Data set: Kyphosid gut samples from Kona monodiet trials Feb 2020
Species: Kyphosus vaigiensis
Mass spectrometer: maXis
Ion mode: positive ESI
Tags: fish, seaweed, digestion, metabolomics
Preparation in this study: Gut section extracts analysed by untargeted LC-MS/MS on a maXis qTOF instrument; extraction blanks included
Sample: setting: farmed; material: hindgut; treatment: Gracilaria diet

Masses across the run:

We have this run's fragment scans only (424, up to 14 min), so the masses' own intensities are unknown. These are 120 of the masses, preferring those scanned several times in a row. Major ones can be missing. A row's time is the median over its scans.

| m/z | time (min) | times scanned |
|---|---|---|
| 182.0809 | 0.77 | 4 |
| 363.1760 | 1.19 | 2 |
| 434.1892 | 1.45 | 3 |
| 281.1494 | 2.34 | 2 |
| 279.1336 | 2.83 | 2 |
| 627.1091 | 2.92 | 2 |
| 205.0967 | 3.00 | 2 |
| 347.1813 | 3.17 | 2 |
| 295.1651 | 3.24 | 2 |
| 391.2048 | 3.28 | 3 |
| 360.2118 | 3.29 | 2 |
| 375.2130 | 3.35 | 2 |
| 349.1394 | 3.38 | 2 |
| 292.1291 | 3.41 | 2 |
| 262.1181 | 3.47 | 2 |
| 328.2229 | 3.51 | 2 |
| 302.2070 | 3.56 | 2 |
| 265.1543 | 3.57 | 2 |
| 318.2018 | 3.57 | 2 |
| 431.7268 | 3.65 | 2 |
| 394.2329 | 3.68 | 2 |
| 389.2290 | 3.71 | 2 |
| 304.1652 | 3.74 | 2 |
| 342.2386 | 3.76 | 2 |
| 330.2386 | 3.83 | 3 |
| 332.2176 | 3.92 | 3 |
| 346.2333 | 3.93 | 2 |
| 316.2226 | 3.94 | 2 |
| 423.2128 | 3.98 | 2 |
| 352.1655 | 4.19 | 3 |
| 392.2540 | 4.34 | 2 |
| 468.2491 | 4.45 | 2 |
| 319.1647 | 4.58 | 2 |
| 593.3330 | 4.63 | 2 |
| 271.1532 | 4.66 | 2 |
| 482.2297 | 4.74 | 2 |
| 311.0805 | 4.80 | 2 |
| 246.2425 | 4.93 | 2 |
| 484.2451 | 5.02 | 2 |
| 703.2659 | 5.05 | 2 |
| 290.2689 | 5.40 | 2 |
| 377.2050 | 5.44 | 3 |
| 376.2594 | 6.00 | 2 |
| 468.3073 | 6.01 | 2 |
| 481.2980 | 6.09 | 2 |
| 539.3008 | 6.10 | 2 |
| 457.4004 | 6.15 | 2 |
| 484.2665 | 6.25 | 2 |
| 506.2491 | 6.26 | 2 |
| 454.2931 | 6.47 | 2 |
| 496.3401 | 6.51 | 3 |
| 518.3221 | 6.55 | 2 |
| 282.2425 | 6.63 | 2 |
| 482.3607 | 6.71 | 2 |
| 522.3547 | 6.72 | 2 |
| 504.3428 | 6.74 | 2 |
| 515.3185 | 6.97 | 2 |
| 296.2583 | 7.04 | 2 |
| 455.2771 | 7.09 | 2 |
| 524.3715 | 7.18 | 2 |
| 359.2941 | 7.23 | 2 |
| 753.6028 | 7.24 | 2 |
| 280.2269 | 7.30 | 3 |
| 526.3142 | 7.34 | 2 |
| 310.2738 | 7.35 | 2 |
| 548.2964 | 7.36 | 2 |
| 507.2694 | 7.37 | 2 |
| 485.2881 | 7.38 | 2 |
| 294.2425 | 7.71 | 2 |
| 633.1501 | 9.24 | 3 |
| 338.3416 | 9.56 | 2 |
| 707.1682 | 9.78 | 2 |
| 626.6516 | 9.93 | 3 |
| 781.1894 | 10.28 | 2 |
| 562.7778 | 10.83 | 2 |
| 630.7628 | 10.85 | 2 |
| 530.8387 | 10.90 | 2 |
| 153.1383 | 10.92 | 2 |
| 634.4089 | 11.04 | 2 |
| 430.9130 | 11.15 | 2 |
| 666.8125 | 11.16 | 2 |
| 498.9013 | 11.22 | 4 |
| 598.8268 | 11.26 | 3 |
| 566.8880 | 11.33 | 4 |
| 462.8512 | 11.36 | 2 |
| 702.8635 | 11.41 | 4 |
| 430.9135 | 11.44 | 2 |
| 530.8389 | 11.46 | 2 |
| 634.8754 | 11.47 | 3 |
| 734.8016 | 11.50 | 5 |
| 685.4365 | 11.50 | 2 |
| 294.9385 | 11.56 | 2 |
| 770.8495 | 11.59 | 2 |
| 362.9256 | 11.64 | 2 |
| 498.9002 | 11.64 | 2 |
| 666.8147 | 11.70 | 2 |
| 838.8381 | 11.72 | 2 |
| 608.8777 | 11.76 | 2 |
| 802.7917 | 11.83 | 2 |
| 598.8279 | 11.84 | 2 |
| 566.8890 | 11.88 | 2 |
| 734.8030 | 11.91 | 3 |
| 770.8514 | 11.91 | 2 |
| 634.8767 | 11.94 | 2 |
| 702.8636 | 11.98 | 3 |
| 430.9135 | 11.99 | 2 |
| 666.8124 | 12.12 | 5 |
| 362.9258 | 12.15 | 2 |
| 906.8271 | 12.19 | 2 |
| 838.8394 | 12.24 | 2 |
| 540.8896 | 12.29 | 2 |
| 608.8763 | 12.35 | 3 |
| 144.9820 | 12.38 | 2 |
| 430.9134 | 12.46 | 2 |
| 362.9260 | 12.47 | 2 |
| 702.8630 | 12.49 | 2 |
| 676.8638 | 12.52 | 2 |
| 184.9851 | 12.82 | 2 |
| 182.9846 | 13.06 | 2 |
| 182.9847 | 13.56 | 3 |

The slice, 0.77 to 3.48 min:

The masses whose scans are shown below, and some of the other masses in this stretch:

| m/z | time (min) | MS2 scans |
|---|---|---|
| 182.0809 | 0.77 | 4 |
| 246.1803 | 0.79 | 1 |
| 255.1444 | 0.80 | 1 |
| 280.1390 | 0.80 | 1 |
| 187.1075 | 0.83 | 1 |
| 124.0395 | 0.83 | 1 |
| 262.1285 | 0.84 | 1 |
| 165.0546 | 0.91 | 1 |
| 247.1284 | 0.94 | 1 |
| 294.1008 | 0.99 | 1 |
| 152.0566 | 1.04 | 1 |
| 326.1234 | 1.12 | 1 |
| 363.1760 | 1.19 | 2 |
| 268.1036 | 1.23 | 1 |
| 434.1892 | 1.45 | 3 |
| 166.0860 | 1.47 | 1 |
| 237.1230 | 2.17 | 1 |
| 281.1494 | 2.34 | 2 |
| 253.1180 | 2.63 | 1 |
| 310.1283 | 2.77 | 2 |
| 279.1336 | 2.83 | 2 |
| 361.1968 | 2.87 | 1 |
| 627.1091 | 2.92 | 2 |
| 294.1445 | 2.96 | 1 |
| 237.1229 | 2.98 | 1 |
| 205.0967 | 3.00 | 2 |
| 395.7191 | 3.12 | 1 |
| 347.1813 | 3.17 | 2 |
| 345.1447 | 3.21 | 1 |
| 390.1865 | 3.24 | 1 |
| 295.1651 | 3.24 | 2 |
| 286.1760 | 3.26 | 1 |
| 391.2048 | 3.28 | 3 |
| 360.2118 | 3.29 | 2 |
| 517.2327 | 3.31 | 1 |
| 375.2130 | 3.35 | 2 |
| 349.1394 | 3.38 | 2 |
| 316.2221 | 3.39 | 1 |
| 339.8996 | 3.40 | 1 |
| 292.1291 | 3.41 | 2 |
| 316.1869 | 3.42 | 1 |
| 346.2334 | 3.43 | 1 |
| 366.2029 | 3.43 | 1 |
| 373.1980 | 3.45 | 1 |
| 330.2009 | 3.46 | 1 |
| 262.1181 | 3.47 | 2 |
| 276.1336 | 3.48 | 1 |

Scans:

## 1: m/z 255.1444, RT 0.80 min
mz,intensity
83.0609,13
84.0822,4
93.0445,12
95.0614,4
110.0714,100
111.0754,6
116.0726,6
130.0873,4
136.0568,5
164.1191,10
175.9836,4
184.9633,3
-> [M+H]+ of C11H18N4O3; probably histidyl-dl-valine, CC(C)C(NC(=O)C(N)Cc1cnc[nH]1)C(=O)O or a near isomer. Class: Carboxylic acids and derivatives.
Structure candidates for C11H18N4O3 [M+H]+, most likely first:
- histidyl-dl-valine, CC(C)C(NC(=O)C(N)Cc1cnc[nH]1)C(=O)O 27%
- valylhistidine, CC(C)C(N)C(=O)NC(Cc1cnc[nH]1)C(=O)O 4%
- none of these 69%
Annotated peaks:
- 83.0609 C4H7N2+ (loss of C7H12N2O3)
- 93.0445 C5H5N2+ (loss of C6H14N2O3)
- 95.0614 C5H7N2+ (loss of C6H12N2O3)
- 110.0714 C5H8N3+ (loss of C6H11NO3)
- 130.0873 C6H12NO2+ (loss of C5H7N3O)
- 164.1191 C9H14N3+ (loss of C2H5NO3)

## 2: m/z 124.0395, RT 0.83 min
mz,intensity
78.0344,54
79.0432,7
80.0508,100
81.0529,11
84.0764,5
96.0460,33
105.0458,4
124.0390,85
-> Neutral losses: CO to 96.0460, CO2 to 80.0508, CH2O2 to 78.0344. Fragments with one fitting formula: 78.0344 C5H4N+.

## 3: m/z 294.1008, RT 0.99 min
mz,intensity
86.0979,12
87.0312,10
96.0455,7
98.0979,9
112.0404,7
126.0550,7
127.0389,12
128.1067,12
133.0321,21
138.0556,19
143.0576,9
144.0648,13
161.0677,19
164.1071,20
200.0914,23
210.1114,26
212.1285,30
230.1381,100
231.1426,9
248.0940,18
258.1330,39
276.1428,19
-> Fragments with one fitting formula: 138.0556 C7H8NO2+, 112.0404 C5H6NO2+.

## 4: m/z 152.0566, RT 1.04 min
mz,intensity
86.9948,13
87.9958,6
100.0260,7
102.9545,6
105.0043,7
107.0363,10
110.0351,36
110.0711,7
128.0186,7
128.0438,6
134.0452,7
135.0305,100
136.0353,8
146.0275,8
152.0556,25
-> The ion is C5H6N5O+. A better scan would help confirm this.
Annotated peaks:
- 107.0363 C4H3N4+ (loss of CH3NO)
- 110.0351 C4H4N3O+ (loss of CH2N2)
- 135.0305 C5H3N4O+ (loss of NH3)
- 152.0556 C5H6N5O+ precursor

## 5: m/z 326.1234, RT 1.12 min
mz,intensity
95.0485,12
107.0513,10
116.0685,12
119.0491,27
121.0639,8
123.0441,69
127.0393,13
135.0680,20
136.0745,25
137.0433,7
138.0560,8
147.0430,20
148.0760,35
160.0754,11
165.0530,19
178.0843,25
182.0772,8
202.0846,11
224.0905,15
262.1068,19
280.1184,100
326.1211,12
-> [M+H-H2O]+ of C15H21NO8; a weak lead is N-Fructosyl tyrosine, O=C(O)C(Cc1ccc(O)cc1)NCC1(O)OC(CO)C(O)C1O or something close to it. Class: Carboxylic acids and derivatives.
Structure candidates for C15H21NO8 [M+H-H2O]+, most likely first:
- N-Fructosyl tyrosine, O=C(O)C(Cc1ccc(O)cc1)NCC1(O)OC(CO)C(O)C1O 24%
- N-(1-deoxy-fructopyranos-1-yl)-tyrosine betaine, O=C(O)C(Cc1ccc(O)cc1)NCC1(O)OCC(O)C(O)C1O 12%
- O=C(O)C(Cc1ccc(O)cc1)NCC(=O)C(O)C(O)C(O)CO 8%
- O=C(O)C(Cc1ccc(O)cc1)NC1(CO)OC(CO)C(O)C1O 7%
- none of these 49%
Annotated peaks:
- 95.0485 C6H7O+
- 119.0491 C8H7O+
- 123.0441 C7H7O2+
- 127.0393 C6H7O3+ (loss of C9H13NO4)
- 135.0680 C8H9NO+•
- 138.0560 C7H8NO2+ (loss of C8H12O5)
- 148.0760 C9H10NO+ (loss of C6H10O6)
- 160.0754 C10H10NO+ (loss of C5H10O6)
- 262.1068 C14H16NO4+ (loss of CH2O2 + H2O)
- 280.1184 C14H18NO5+ (loss of CH2O2)
- 326.1211 C15H20NO7+ precursor

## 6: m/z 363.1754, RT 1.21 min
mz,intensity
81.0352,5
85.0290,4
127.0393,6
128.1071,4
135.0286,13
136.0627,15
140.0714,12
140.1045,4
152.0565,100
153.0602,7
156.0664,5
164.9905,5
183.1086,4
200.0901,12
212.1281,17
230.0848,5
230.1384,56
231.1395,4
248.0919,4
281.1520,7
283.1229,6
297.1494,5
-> Fragments with one fitting formula: 140.0714 C7H10NO2+, 127.0393 C6H7O3+.

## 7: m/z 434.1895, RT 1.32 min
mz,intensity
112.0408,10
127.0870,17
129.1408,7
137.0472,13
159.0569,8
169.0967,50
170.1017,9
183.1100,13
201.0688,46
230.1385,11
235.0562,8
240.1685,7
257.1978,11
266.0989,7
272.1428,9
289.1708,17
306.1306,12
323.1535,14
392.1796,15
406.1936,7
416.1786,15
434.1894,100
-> Best ion formula, uncertain: C17H32N5O4S2+.
Annotated peaks:
- 127.0870 C6H11N2O+
- 137.0472 C7H7NO2+•
- 169.0967 C8H13N2O2+
- 183.1100 C4H15N4O4+
- 201.0688 C8H13N2O2S+
- 230.1385 C11H20NO4+
- 257.1978 C12H25N4O2+ (loss of C5H7NO2S2)
- 266.0989 C9H20N3O2S2+ (loss of C8H12N2O2)
- 272.1428 C12H22N3O2S+ (loss of C5H10N2O2S)
- 289.1708 C12H25N4O2S+ (loss of C5H7NO2S)
- 306.1306 C12H24N3O2S2+ (loss of C5H8N2O2)
- 323.1535 C15H23N4O2S+
- 392.1796 C15H30N5O3S2+ (loss of C2H2O)
- 406.1936 C16H32N5O3S2+ (loss of CO)
- 416.1786 C17H30N5O3S2+ (loss of H2O)
- 434.1894 C17H32N5O4S2+ precursor

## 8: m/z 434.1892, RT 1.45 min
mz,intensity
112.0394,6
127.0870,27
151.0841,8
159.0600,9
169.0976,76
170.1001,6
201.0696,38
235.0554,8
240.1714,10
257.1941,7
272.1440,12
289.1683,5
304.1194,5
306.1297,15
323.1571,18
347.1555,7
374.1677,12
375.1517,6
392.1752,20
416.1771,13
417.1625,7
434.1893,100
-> Ion C17H32N5O4S2+, likely [M+H]+ of C17H31N5O4S2; structure open. A better scan would help confirm this.
Annotated peaks:
- 112.0394 C5H6NO2+
- 127.0870 C6H11N2O+
- 159.0600 C6H11N2OS+
- 169.0976 C8H13N2O2+
- 240.1714 C12H22N3O2+ (loss of C5H10N2O2S2)
- 272.1440 C12H22N3O2S+ (loss of C5H10N2O2S)
- 306.1297 C12H24N3O2S2+ (loss of C5H8N2O2)
- 323.1571 C12H27N4O2S2+ (loss of C5H5NO2)
- 347.1555 C17H23N4O2S+
- 374.1677 C15H28N5O2S2+ (loss of C2H4O2)
- 375.1517 C15H27N4O3S2+ (loss of C2H5NO)
- 417.1625 C17H29N4O4S2+ (loss of NH3)
- 434.1893 C17H32N5O4S2+ precursor

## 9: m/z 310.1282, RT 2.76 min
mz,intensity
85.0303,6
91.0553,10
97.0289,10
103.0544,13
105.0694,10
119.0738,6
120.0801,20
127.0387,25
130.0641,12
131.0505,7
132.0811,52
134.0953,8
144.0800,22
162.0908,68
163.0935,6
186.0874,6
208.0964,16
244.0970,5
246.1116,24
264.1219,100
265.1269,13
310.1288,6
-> Best ion formula, uncertain: C15H20NO6+. Class: Carboxylic acids and derivatives.
Annotated peaks:
- 91.0553 C7H7+
- 97.0289 C5H5O2+
- 103.0544 C8H7+
- 105.0694 C8H9+
- 120.0801 C8H10N+ (loss of C7H10O6)
- 127.0387 C6H7O3+ (loss of C9H13NO3)
- 132.0811 C9H10N+ (loss of C6H10O6)
- 162.0908 C10H12NO+ (loss of C5H8O5)
- 208.0964 C11H14NO3+ (loss of C4H6O3)
- 244.0970 C14H14NO3+
- 310.1288 C15H20NO6+ precursor

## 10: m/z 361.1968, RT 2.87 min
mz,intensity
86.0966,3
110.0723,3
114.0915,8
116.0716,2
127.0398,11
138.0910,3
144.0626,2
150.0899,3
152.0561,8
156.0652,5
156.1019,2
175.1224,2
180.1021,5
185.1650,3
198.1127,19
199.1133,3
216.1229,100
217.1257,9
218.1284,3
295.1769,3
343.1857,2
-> Level 4: C16H28N2O7 | [M+H]+.
Annotated peaks:
- 114.0915 C6H12NO+
- 127.0398 C6H7O3+
- 152.0561 C4H10NO5+
- 156.0652 C7H10NO3+
- 180.1021 C10H14NO2+ (loss of C6H15NO5)
- 198.1127 C10H16NO3+ (loss of C6H13NO4)
- 216.1229 C10H18NO4+ (loss of C6H11NO3)

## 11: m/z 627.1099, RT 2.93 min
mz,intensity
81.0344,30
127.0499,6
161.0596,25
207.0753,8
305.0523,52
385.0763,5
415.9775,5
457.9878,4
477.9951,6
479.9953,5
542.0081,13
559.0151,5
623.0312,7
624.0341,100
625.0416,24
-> Best ion formula, uncertain: C20H29N4O15P2+. Much of the strong signal is not assigned to this ion.

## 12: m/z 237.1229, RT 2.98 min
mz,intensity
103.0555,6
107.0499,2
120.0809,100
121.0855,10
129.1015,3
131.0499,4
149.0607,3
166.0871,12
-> Ion C12H17N2O3+, likely [M+H]+ of C12H16N2O3; structure open. Class: Carboxylic acids and derivatives.
Structure candidates for C12H16N2O3 [M+H]+, most likely first:
- 2-(ethylcarbamoylamino)-3-phenylpropanoic acid, CCNC(=O)NC(Cc1ccccc1)C(=O)O 14%
- Ala-phe, CC(N)C(=O)NC(Cc1ccccc1)C(=O)O 11%
- beta-Ala-Phe, NCCC(=O)NC(Cc1ccccc1)C(=O)O 5%
- none of these 70%
Annotated peaks:
- 120.0809 C8H10N+ (loss of C4H7NO3)
- 166.0871 C9H12NO2+ (loss of C3H5NO)

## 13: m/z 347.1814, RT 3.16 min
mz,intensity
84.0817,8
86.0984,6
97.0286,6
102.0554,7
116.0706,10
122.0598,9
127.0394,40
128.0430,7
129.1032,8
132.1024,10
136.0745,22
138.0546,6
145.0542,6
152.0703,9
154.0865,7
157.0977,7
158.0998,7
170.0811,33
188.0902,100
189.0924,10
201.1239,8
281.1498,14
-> Fragments with one fitting formula: 157.0977 C7H13N2O2+, 154.0865 C8H12NO2+, 132.1024 C6H14NO2+, 129.1032 C6H13N2O+, 127.0394 C6H7O3+, 116.0706 C5H10NO2+, 102.0554 C4H8NO2+, 97.0286 C5H5O2+, 84.0817 C5H10N+.

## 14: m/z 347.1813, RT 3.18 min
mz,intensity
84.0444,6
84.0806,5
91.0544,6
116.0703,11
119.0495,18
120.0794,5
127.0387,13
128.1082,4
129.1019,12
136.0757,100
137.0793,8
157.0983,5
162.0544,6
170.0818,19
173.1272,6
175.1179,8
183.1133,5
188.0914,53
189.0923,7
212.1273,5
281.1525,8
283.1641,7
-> Fragments with one fitting formula: 170.0818 C8H12NO3+, 116.0703 C5H10NO2+, 91.0544 C7H7+, 84.0806 C5H10N+, 84.0444 C4H6NO+.

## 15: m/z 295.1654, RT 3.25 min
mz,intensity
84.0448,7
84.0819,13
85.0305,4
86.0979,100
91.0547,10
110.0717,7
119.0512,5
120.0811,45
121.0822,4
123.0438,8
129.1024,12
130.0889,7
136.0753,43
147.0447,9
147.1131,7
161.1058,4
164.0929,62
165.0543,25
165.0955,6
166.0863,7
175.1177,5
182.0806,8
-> The ion is C15H23N2O4+. Class: Carboxylic acids and derivatives.
Annotated peaks:
- 84.0448 C4H6NO+
- 84.0819 C5H10N+
- 91.0547 C7H7+
- 120.0811 C8H10N+ (loss of C7H13NO4)
- 123.0438 C7H7O2+ (loss of C8H16N2O2)
- 129.1024 C6H13N2O+ (loss of C9H10O3)
- 136.0753 C8H10NO+ (loss of C7H13NO3)
- 147.0447 C9H7O2+ (loss of C6H16N2O2)
- 147.1131 C6H15N2O2+ (loss of C9H8O2)
- 164.0929 C6H14NO4+ (loss of C9H9N)
- 165.0543 C9H9O3+ (loss of C6H14N2O)
- 166.0863 C9H12NO2+ (loss of C6H11NO2)

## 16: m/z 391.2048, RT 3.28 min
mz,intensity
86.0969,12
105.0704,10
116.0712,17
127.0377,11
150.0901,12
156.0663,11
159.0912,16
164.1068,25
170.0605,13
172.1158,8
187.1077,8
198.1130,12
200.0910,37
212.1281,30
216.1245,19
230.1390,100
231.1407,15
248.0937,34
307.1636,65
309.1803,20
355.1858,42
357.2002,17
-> Ion C17H31N2O8+, likely [M+H]+ of C17H30N2O8; structure open. Class: Carboxylic acids and derivatives.
Structure candidates for C17H30N2O8 [M+H]+, most likely first:
- CC(C)CC(NCC(=O)C(O)C(O)C(O)CO)C(=O)N1CCCC1C(=O)O (in silico) 17%
- CCC(C)C(NCC(=O)C(O)C(O)C(O)CO)C(=O)N1CCCC1C(=O)O (in silico) 3%
- none of these 80%
Annotated peaks:
- 86.0969 C5H12N+
- 105.0704 C8H9+
- 116.0712 C5H10NO2+
- 156.0663 C7H10NO3+
- 159.0912 C10H11N2+
- 164.1068 C10H14NO+
- 170.0605 C11H8NO+
- 187.1077 C8H15N2O3+
- 198.1130 C10H16NO3+ (loss of C7H15NO5)
- 212.1281 C11H18NO3+ (loss of C6H13NO5)
- 216.1245 C10H18NO4+ (loss of C7H13NO4)
- 230.1390 C11H20NO4+ (loss of C6H11NO4)
- 309.1803 C16H25N2O4+
- 355.1858 C17H27N2O6+ (loss of 2 H2O)

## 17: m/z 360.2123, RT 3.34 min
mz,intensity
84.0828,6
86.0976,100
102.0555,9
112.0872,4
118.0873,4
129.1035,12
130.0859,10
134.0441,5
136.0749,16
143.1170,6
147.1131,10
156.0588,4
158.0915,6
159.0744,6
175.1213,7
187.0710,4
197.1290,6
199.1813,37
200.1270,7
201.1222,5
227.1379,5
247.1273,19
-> [M+H]+ of C16H29N3O6; a weak lead is Leu-Val-Glu, CC(C)CC(N)C(=O)NC(C(=O)NC(CCC(=O)O)C(=O)O)C(C)C or something close to it. A better scan would help confirm this.
Structure candidates for C16H29N3O6 [M+H]+, most likely first:
- Leu-Val-Glu, CC(C)CC(N)C(=O)NC(C(=O)NC(CCC(=O)O)C(=O)O)C(C)C 7%
- Ile-Val-Glu, CCC(C)C(N)C(=O)NC(C(=O)NC(CCC(=O)O)C(=O)O)C(C)C 6%
- none of these 87%
Annotated peaks:
- 86.0976 C5H12N+
- 102.0555 C4H8NO2+
- 112.0872 C5H10N3+
- 118.0873 C5H12NO2+
- 129.1035 C6H13N2O+
- 130.0859 C6H12NO2+
- 147.1131 C6H15N2O2+
- 187.0710 C7H11N2O4+ (loss of C9H19NO2)
- 197.1290 C10H17N2O2+ (loss of C6H13NO4)
- 199.1813 C11H23N2O+ (loss of C5H7NO5)

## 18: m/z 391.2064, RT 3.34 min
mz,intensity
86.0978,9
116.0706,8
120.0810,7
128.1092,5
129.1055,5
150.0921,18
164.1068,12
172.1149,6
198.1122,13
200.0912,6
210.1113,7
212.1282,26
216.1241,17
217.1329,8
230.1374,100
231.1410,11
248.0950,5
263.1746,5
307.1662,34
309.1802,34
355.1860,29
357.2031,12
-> Ion C17H31N2O8+, likely [M+H]+ of C17H30N2O8; structure open. Class: Carboxylic acids and derivatives.
Structure candidates for C17H30N2O8 [M+H]+, most likely first:
- CC(C)CC(NCC(=O)C(O)C(O)C(O)CO)C(=O)N1CCCC1C(=O)O (in silico) 12%
- CCC(C)C(NCC(=O)C(O)C(O)C(O)CO)C(=O)N1CCCC1C(=O)O (in silico) 4%
- none of these 84%
Annotated peaks:
- 116.0706 C5H10NO2+
- 120.0810 C8H10N+
- 150.0921 C9H12NO+
- 164.1068 C10H14NO+
- 198.1122 C10H16NO3+ (loss of C7H15NO5)
- 200.0912 C9H14NO4+ (loss of C8H17NO4)
- 212.1282 C11H18NO3+ (loss of C6H13NO5)
- 216.1241 C10H18NO4+ (loss of C7H13NO4)
- 307.1662 C16H23N2O4+
- 309.1802 C16H25N2O4+
- 355.1860 C17H27N2O6+ (loss of 2 H2O)

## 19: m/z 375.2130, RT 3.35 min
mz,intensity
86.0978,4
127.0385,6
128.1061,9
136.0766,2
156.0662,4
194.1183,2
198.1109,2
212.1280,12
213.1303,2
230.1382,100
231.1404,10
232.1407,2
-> The ion is C17H31N2O7+. Possibly formed in the source.
Annotated peaks:
- 127.0385 C6H7O3+
- 156.0662 C7H10NO3+
- 212.1280 C11H18NO3+ (loss of C6H13NO4)
- 230.1382 C11H20NO4+ (loss of C6H11NO3)

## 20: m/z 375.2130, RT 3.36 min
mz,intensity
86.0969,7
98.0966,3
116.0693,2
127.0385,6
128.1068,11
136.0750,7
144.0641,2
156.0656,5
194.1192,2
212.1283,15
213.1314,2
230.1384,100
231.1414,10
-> Fragments with one fitting formula: 86.0969 C5H12N+.

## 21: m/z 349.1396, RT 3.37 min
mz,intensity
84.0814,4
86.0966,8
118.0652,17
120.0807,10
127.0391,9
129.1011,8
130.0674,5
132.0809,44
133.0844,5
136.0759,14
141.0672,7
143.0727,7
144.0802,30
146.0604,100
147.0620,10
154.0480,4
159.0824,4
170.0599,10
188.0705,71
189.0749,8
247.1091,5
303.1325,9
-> Ion C17H21N2O6+, likely [M+H]+ of C17H20N2O6; structure open.
Annotated peaks:
- 84.0814 C5H10N+
- 86.0966 C5H12N+
- 118.0652 C8H8N+
- 120.0807 C8H10N+
- 127.0391 C6H7O3+
- 132.0809 C9H10N+
- 136.0759 C8H10NO+
- 141.0672 C6H9N2O2+
- 144.0802 C10H10N+
- 146.0604 C9H8NO+
- 170.0599 C11H8NO+ (loss of C6H13NO5)
- 188.0705 C11H10NO2+ (loss of C6H11NO4)
- 247.1091 C13H15N2O3+ (loss of C4H6O3)

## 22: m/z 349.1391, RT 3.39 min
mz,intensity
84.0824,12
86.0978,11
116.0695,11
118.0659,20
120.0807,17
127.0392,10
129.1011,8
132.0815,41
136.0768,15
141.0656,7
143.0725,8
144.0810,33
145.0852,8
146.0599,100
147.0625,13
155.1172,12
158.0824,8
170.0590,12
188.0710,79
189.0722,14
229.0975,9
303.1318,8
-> Ion C17H21N2O6+, likely [M+H]+ of C17H20N2O6; structure open.
Annotated peaks:
- 118.0659 C8H8N+
- 120.0807 C8H10N+
- 127.0392 C6H7O3+
- 132.0815 C9H10N+
- 136.0768 C8H10NO+
- 141.0656 C6H9N2O2+
- 144.0810 C10H10N+
- 146.0599 C9H8NO+
- 158.0824 C7H12NO3+ (loss of C10H9NO3)
- 188.0710 C11H10NO2+ (loss of C6H11NO4)
- 229.0975 C13H13N2O2+ (loss of C4H8O4)

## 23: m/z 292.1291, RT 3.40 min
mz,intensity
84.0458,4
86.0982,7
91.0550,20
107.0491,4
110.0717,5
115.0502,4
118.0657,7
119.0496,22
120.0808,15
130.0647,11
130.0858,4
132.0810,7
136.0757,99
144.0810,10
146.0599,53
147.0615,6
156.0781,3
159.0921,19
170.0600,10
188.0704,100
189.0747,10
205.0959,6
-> The ion is C14H18N3O4+. Class: Carboxylic acids and derivatives.
Annotated peaks:
- 91.0550 C7H7+
- 110.0717 C5H8N3+ (loss of C9H10O4)
- 118.0657 C8H8N+ (loss of C6H10N2O4)
- 119.0496 C8H7O+ (loss of C6H11N3O3)
- 120.0808 C8H10N+ (loss of C6H8N2O4)
- 130.0647 C9H8N+ (loss of C5H10N2O4)
- 130.0858 C6H12NO2+ (loss of C8H6N2O2)
- 132.0810 C9H10N+ (loss of C5H8N2O4)
- 136.0757 C8H10NO+ (loss of C6H8N2O3)
- 144.0810 C10H10N+ (loss of C4H8N2O4)
- 146.0599 C9H8NO+ (loss of C5H10N2O3)
- 159.0921 C10H11N2+ (loss of C4H7NO4)
- 170.0600 C11H8NO+ (loss of C3H10N2O3)
- 188.0704 C11H10NO2+ (loss of C3H8N2O2)

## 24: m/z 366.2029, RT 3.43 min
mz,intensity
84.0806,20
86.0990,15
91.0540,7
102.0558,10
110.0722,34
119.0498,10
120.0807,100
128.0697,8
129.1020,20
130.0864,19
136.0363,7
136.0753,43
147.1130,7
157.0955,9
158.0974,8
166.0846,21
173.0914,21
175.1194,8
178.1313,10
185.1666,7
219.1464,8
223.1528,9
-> Ion C18H28N3O5+, likely [M+H]+ of C18H27N3O5; structure open.
Annotated peaks:
- 84.0806 C5H10N+
- 91.0540 C7H7+
- 102.0558 C4H8NO2+
- 110.0722 C5H8N3+
- 119.0498 C8H7O+
- 120.0807 C8H10N+
- 129.1020 C6H13N2O+
- 130.0864 C6H12NO2+
- 136.0753 C8H10NO+
- 147.1130 C6H15N2O2+
- 158.0974 C11H12N+

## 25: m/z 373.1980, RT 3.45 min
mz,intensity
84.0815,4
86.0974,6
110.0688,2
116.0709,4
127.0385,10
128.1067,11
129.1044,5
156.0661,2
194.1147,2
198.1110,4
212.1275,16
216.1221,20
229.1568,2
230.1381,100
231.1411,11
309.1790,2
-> Fragments with one fitting formula: 86.0974 C5H12N+.

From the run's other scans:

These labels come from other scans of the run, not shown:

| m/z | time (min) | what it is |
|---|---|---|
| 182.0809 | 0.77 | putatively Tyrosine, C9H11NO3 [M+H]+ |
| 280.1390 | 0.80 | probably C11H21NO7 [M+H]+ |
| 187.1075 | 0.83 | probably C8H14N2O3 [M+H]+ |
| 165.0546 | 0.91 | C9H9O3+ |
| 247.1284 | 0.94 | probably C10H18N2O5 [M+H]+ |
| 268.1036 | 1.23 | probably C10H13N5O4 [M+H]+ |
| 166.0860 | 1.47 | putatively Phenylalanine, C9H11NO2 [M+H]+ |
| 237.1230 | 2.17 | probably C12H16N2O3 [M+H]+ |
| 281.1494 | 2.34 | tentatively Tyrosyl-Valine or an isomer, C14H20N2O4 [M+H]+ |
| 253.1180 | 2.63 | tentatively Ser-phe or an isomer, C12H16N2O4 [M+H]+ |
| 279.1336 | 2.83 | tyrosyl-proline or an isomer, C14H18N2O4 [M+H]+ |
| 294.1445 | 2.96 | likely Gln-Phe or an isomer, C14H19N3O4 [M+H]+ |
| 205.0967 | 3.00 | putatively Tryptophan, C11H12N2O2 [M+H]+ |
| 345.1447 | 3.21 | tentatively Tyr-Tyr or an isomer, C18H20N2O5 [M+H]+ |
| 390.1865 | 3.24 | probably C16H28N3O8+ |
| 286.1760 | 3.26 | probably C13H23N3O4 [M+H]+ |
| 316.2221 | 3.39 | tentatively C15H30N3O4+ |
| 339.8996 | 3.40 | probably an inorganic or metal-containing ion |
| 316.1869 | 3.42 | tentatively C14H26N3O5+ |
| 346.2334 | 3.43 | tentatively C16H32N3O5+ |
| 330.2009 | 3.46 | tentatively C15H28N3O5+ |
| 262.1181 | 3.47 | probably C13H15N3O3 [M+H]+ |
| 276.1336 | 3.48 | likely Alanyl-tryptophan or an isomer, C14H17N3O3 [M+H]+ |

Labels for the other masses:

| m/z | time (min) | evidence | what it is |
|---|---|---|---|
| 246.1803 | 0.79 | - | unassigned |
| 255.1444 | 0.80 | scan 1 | likely histidyl-dl-valine or an isomer, C11H18N4O3 [M+H]+ |
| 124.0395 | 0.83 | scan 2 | unassigned |
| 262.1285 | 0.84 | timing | probably [M+H-H2O]+ of the molecule that gives 280.1390 (C11H21NO7) |
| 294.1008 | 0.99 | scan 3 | unassigned |
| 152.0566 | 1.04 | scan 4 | probably C5H6N5O+ |
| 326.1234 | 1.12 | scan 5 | tentatively N-Fructosyl tyrosine or an isomer, C15H21NO8 [M+H-H2O]+ |
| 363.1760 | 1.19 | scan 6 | unassigned |
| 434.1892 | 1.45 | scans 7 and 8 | probably C17H31N5O4S2 [M+H]+ |
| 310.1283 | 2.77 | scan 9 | tentatively C15H20NO6+ |
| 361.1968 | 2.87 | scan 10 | probably C16H28N2O7 [M+H]+ |
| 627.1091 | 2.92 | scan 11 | tentatively C20H29N4O15P2+ (the spectrum may be mixed) |
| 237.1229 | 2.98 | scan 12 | probably C12H16N2O3 [M+H]+ |
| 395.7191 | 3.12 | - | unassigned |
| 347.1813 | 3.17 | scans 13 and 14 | unassigned |
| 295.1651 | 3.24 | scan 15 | C15H23N2O4+ |
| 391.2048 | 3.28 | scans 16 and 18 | probably C17H30N2O8 [M+H]+ |
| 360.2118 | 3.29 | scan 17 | tentatively Leu-Val-Glu or an isomer, C16H29N3O6 [M+H]+ |
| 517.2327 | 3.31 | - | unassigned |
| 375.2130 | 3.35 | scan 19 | probably C17H31N2O7+ |
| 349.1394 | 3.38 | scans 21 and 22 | probably C17H20N2O6 [M+H]+ |
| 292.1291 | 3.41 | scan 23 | C14H18N3O4+ |
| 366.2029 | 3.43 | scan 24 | probably C18H27N3O5 [M+H]+ |
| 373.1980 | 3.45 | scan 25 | unassigned |

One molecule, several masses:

- At 0.80 min, 2 masses probably come from one molecule, C11H21NO7: 280.1390 [M+H]+ and 262.1285 [M+H-H2O]+.